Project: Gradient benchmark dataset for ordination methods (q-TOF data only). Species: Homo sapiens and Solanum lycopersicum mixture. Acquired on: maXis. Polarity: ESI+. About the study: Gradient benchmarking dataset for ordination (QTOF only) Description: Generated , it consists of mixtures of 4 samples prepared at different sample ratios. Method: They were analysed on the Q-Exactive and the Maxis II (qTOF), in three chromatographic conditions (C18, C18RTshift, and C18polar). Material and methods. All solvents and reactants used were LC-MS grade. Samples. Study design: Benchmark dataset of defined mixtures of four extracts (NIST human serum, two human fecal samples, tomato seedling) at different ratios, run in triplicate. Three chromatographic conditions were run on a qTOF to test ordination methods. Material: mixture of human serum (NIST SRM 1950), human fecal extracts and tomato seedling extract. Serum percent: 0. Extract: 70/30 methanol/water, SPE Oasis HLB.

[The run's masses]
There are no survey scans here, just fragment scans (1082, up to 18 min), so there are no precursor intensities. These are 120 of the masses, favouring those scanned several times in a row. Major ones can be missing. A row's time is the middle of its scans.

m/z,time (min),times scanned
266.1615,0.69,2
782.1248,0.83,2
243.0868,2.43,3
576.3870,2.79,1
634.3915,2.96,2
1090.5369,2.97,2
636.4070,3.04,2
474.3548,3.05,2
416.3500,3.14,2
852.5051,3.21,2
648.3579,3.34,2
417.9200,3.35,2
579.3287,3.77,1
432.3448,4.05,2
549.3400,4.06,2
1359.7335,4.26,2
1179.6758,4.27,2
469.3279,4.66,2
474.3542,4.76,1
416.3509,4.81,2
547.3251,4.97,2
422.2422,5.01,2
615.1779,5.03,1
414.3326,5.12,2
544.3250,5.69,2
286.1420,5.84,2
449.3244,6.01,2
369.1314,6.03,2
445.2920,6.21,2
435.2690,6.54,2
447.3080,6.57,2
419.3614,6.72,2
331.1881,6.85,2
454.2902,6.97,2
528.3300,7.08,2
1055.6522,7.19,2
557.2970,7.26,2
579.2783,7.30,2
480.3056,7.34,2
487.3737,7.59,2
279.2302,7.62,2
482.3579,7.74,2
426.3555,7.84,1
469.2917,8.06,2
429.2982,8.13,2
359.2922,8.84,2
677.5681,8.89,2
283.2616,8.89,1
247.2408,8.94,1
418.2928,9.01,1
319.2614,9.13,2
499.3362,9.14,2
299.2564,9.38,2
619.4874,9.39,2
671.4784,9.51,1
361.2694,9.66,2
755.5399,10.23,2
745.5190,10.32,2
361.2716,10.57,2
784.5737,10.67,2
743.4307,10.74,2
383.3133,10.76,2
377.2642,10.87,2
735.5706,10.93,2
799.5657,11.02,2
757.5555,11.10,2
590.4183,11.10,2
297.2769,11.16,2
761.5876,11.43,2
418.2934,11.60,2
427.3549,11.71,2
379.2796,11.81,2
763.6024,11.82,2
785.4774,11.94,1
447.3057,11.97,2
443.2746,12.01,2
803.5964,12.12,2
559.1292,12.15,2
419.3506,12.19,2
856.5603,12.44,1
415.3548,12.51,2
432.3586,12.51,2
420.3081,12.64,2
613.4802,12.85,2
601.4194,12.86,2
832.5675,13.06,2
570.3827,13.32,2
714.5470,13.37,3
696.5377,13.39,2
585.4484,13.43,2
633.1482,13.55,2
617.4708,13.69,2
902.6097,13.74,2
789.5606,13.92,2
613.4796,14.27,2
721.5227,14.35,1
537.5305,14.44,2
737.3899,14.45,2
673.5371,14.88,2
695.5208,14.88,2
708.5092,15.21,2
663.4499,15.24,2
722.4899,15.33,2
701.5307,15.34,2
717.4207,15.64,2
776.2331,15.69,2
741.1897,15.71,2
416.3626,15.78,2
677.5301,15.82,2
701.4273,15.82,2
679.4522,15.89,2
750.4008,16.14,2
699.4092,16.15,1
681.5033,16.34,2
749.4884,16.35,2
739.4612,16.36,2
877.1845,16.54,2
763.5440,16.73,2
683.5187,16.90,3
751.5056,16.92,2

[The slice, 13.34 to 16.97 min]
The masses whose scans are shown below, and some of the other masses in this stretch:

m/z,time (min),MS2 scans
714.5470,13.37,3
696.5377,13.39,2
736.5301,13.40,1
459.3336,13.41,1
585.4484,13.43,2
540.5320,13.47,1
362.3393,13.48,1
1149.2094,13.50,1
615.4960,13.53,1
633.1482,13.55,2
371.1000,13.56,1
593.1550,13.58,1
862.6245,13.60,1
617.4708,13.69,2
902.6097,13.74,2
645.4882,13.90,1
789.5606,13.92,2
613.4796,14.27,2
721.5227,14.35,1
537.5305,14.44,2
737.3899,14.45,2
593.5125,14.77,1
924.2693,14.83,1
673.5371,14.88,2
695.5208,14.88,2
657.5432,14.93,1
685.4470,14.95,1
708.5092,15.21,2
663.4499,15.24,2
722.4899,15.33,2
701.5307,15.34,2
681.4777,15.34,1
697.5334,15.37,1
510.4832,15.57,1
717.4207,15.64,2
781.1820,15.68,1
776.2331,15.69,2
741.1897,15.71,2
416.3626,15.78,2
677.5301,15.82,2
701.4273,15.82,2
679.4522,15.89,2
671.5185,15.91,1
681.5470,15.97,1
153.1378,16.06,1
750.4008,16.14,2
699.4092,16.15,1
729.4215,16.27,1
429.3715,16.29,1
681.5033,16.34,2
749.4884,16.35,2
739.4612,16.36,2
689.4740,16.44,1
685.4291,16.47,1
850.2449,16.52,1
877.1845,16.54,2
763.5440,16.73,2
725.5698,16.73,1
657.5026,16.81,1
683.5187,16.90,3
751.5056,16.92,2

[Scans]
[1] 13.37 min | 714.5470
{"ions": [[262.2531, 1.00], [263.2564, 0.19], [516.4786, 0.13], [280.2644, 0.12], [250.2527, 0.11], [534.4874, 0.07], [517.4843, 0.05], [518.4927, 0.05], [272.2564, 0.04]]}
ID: C40H76NO9+; most likely C40H75NO9 as [M+H]+. No structure assigned.
Annotated peaks:
- m/z 250.2527 C17H32N+
- m/z 262.2531 C18H32N+
- m/z 516.4786 C34H62NO2+
- m/z 518.4927 C34H64NO2+
- m/z 534.4874 C34H64NO3+

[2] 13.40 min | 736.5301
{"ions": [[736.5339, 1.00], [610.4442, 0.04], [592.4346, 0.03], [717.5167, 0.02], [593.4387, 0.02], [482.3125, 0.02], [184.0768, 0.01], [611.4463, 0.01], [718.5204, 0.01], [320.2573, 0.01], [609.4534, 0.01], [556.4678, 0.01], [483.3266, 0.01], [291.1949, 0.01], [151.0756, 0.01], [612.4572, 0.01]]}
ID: Comes out with scan 1, and together they fit one molecule, C40H75NO9, as [M+H]+ there and [M+Na]+ here. Going by this scan only: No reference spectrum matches. No confident formula. Mass differences fit H2O to 718.5204. Low-mass fragments fit 151.0756 C9H11O2+.

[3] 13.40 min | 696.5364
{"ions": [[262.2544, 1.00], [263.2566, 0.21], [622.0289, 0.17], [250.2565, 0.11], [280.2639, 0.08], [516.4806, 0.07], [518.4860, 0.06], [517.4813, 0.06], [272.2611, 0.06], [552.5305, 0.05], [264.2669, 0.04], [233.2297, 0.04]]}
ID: Elutes with scan 1, and together they fit one molecule, C40H75NO9, as [M+H]+ there and [M+H-H2O]+ here. The ion is then C40H74NO8+.

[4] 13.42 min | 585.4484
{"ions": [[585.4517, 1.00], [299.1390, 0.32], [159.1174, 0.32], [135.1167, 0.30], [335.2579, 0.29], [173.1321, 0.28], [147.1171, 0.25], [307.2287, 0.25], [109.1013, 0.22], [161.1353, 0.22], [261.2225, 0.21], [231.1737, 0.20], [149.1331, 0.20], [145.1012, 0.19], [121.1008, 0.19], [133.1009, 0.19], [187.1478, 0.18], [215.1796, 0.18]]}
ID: Composition C37H61O5+; not identified further.
Annotated peaks:
- m/z 109.1013 C8H13+
- m/z 121.1008 C9H13+
- m/z 133.1009 C10H13+
- m/z 135.1167 C10H15+
- m/z 145.1012 C11H13+
- m/z 147.1171 C11H15+
- m/z 149.1331 C11H17+
- m/z 159.1174 C12H15+
- m/z 173.1321 C13H17+
- m/z 187.1478 C14H19+
- m/z 215.1796 C16H23+
- m/z 231.1737 C16H23O+
- m/z 335.2579 C21H35O3+
- m/z 585.4517 C37H61O5+ (precursor)

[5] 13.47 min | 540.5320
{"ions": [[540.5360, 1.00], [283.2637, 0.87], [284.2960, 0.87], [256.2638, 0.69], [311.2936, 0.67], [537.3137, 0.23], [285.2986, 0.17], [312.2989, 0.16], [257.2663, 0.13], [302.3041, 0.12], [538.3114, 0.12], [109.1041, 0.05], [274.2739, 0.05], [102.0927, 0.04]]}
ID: Composition C34H70NO3+; not identified further. A better scan would help confirm this.
Annotated peaks:
- m/z 256.2638 C16H34NO+
- m/z 274.2739 C16H36NO2+
- m/z 283.2637 C18H35O2+
- m/z 302.3041 C18H40NO2+
- m/z 311.2936 C20H39O2+
- m/z 540.5360 C34H70NO3+ (precursor)

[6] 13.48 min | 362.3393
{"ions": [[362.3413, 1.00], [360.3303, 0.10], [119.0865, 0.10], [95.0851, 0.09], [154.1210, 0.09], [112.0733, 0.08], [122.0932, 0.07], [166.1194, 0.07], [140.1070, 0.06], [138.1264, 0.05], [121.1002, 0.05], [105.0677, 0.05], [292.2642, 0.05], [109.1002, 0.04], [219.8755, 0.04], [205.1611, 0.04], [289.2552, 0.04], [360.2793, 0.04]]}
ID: C24H44NO+; most likely C24H43NO as [M+H]+. No structure assigned.

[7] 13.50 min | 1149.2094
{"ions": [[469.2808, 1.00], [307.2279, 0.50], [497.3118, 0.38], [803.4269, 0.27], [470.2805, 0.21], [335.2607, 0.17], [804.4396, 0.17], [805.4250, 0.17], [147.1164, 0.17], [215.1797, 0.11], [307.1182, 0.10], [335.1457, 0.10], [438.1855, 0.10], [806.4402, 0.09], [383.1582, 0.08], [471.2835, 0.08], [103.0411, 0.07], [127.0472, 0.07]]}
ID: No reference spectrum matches. No confident formula. Low-mass fragments fit 147.1164 C11H15+.

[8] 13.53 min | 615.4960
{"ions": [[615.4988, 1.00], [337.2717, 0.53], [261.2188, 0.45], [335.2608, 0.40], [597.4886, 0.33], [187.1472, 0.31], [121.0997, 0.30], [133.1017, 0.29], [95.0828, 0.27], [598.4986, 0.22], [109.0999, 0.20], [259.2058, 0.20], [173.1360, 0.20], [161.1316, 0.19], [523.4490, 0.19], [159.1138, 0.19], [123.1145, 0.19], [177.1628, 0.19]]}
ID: Composition C39H67O5+; not identified further. A better scan would help confirm this.

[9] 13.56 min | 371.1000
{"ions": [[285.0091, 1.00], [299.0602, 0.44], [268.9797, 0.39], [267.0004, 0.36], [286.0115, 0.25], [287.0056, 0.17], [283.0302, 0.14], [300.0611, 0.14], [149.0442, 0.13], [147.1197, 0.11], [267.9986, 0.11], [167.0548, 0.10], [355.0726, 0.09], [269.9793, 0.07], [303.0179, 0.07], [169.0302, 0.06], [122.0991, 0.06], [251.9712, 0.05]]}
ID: Likely siloxane background ion.

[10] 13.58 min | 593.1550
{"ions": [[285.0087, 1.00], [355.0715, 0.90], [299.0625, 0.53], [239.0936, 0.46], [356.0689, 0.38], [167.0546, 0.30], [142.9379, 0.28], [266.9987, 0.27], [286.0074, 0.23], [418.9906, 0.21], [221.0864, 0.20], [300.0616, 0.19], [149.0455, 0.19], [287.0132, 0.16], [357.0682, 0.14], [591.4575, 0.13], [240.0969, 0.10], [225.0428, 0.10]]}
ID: Likely siloxane background ion.

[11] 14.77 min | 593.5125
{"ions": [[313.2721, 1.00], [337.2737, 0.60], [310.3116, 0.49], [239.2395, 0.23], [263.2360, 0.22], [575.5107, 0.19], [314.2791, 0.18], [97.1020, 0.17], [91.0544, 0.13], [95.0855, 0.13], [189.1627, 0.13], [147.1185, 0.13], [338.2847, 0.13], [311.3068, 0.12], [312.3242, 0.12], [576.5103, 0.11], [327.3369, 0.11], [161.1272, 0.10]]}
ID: C37H69O5+; most likely C37H68O5 as [M+H]+. No structure assigned.
Annotated peaks:
- m/z 91.0544 C7H7+
- m/z 95.0855 C7H11+
- m/z 97.1020 C7H13+
- m/z 189.1627 C14H21+
- m/z 263.2360 C18H31O+
- m/z 313.2721 C19H37O3+
- m/z 337.2737 C21H37O3+
- m/z 576.5103 C37H68O4+•

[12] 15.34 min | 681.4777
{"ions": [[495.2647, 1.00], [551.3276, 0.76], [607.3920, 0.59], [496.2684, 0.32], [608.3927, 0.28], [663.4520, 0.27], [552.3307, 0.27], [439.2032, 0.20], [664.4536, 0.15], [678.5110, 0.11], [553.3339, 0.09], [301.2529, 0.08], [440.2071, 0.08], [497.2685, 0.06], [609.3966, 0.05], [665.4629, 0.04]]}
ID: Likely Tris(2,4-di-tert-butylphenyl)phosphate, CC(C)(C)c1ccc(OP(=O)(Oc2ccc(C(C)(C)C)cc2C(C)(C)C)Oc2ccc(C(C)(C)C)cc2C(C)(C)C)c(C(C)(C)C)c1 (C42H63O4P, [M+NH4]+). What was isolated is the M+1 isotope of that ion.

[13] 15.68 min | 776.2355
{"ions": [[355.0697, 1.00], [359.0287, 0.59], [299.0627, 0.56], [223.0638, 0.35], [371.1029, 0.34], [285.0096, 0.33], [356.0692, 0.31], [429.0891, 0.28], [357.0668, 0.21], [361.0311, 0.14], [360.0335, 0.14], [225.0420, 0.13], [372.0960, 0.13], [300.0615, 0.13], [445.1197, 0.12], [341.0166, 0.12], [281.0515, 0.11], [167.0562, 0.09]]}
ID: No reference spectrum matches. No confident formula. Low-mass fragments fit 167.0562 C6H7N4O2+.

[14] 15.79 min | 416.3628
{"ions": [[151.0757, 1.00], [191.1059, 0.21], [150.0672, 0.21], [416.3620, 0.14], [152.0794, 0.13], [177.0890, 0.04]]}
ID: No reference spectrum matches. Ranked ion formulas (unconfirmed): C24H51NO2P+ 0.11. Low-mass fragments fit 151.0757 C9H11O2+.

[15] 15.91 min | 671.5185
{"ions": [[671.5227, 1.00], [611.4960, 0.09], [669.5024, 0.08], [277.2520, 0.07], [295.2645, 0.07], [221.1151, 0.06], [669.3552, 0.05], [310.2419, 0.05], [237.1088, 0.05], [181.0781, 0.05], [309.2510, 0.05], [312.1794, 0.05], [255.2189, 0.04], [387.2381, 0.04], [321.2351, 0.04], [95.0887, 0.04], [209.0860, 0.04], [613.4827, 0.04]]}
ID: Tentative composition C42H71O6+. A better scan would help confirm this.

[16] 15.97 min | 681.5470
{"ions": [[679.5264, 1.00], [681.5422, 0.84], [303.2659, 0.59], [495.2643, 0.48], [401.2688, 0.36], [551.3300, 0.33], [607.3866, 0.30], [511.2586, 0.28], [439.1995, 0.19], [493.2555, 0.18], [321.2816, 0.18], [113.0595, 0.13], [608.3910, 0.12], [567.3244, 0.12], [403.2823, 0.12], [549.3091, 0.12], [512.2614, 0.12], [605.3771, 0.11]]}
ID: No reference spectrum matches. No confident formula. Low-mass fragments fit 113.0595 C6H9O2+.

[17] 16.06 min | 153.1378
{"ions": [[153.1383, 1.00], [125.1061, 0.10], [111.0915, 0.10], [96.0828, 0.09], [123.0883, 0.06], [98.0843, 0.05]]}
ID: Composition C9H17N2+; not identified further.

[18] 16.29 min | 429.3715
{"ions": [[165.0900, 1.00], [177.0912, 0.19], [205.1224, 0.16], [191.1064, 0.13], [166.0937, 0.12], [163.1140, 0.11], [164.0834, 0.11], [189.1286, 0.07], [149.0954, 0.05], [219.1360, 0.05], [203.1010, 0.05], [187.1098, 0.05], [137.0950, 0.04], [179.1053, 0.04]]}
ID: Composition C29H49O2+; not identified further. A better scan would help confirm this.
Annotated peaks:
- m/z 137.0950 C9H13O+
- m/z 149.0954 C10H13O+
- m/z 164.0834 C10H12O2+•
- m/z 165.0900 C10H13O2+
- m/z 177.0912 C11H13O2+
- m/z 191.1064 C12H15O2+
- m/z 205.1224 C13H17O2+
Ranked candidates for C29H48O2 [M+H]+:
- Cc1c(C)c2c(c(C)c1O)CCC(C)(C=CCC(C)CCCC(C)CCCC(C)C)O2, p=0.21
- not listed, p=0.79

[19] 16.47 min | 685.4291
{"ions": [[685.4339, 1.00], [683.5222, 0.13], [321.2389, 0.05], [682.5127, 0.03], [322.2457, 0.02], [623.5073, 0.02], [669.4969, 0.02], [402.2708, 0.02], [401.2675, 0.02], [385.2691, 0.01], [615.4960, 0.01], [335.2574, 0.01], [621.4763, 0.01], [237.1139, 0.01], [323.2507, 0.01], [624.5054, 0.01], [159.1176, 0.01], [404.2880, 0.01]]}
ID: Tentative composition C42H63NaO4P+. Another ion of the same compound would help confirm this.

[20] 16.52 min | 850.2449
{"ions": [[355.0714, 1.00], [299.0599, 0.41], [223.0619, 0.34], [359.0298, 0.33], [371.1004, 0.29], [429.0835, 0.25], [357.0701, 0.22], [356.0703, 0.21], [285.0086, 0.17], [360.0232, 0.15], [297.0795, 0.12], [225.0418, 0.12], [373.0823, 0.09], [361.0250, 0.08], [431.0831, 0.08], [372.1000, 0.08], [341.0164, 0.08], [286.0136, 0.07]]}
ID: Likely siloxane background ion.

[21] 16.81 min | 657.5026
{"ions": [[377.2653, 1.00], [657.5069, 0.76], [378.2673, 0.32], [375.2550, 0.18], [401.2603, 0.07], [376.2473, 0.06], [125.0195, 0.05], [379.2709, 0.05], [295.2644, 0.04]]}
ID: Tentative composition C39H70NaO6+. Class: Glycerolipids. A better scan would help confirm this.
Annotated peaks:
- m/z 377.2653 C21H38NaO4+
- m/z 657.5069 C39H70NaO6+ (precursor)

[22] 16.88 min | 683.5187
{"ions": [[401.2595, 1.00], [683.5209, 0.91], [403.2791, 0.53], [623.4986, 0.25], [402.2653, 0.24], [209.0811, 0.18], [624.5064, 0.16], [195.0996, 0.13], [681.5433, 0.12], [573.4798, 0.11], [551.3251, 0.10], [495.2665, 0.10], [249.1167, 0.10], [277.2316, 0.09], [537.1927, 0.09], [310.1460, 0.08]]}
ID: Tentative composition C41H72NaO6+. A better scan would help confirm this.

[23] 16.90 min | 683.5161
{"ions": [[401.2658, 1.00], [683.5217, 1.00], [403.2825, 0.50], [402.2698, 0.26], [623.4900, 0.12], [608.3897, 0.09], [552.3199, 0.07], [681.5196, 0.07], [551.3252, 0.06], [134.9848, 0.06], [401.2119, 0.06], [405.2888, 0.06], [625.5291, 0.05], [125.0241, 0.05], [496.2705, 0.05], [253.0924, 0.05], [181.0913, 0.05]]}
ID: C41H72NaO6+; most likely C41H72O6 as [M+Na]+. No structure assigned. A better scan would help confirm this.
Annotated peaks:
- m/z 401.2658 C23H38NaO4+

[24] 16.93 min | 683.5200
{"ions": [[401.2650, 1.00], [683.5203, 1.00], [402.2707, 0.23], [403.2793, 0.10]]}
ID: Tentative composition C41H72NaO6+. A better scan would help confirm this.
Annotated peaks:
- m/z 401.2650 C23H38NaO4+
- m/z 683.5203 C41H72NaO6+ (precursor)

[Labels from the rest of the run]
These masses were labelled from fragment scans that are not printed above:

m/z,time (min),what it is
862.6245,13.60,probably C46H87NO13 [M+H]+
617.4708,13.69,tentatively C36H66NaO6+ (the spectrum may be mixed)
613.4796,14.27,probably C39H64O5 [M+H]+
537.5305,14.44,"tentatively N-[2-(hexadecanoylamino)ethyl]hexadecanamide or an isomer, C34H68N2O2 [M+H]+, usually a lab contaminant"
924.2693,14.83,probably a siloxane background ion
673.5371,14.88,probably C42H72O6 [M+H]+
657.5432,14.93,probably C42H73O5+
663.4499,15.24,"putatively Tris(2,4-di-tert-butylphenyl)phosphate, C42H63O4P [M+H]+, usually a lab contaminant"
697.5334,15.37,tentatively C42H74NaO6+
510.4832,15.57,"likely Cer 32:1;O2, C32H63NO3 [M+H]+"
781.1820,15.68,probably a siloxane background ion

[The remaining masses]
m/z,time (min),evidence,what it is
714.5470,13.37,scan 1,probably C40H75NO9 [M+H]+
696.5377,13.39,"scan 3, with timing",probably [M+H-H2O]+ of the molecule that gives 714.5470 (C40H75NO9)
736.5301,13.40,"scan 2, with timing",probably [M+Na]+ of the molecule that gives 714.5470 (C40H75NO9)
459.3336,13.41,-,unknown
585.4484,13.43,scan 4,C37H61O5+
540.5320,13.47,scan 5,probably C34H70NO3+
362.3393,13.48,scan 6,probably C24H43NO [M+H]+
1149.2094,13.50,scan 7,unknown
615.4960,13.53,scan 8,probably C39H67O5+
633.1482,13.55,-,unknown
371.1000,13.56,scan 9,probably a siloxane background ion
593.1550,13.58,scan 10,probably a siloxane background ion
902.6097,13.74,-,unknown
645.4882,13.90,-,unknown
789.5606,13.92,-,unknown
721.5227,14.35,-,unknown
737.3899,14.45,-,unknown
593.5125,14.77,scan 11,probably C37H68O5 [M+H]+
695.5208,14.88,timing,probably [M+Na]+ of the molecule that gives 673.5371 (C42H72O6)
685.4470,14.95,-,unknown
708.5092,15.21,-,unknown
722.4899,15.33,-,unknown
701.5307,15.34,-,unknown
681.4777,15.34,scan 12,perhaps an isotope peak of C42H67NO4P+
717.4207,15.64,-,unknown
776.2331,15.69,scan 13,unknown
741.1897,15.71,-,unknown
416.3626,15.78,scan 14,unknown
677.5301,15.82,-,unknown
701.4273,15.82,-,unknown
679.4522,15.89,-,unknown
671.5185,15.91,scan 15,tentatively C42H71O6+
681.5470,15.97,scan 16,unknown
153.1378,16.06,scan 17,probably C9H17N2+
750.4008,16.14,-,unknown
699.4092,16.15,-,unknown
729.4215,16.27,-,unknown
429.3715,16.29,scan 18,probably C29H49O2+
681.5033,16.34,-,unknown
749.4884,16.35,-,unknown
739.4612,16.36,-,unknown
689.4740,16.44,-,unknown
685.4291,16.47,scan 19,tentatively C42H63NaO4P+
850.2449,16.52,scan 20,probably a siloxane background ion
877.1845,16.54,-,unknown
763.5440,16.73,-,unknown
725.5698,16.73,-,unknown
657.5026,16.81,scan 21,tentatively C39H70NaO6+
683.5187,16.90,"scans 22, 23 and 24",probably C41H72O6 [M+Na]+
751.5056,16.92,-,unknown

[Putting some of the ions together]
- At 13.37 min, 3 masses probably come from one molecule, C40H75NO9: 714.5470 [M+H]+, 736.5301 [M+Na]+ and 696.5377 [M+H-H2O]+.
- At 14.88 min, 2 masses probably come from one molecule, C42H72O6: 673.5371 [M+H]+ and 695.5208 [M+Na]+.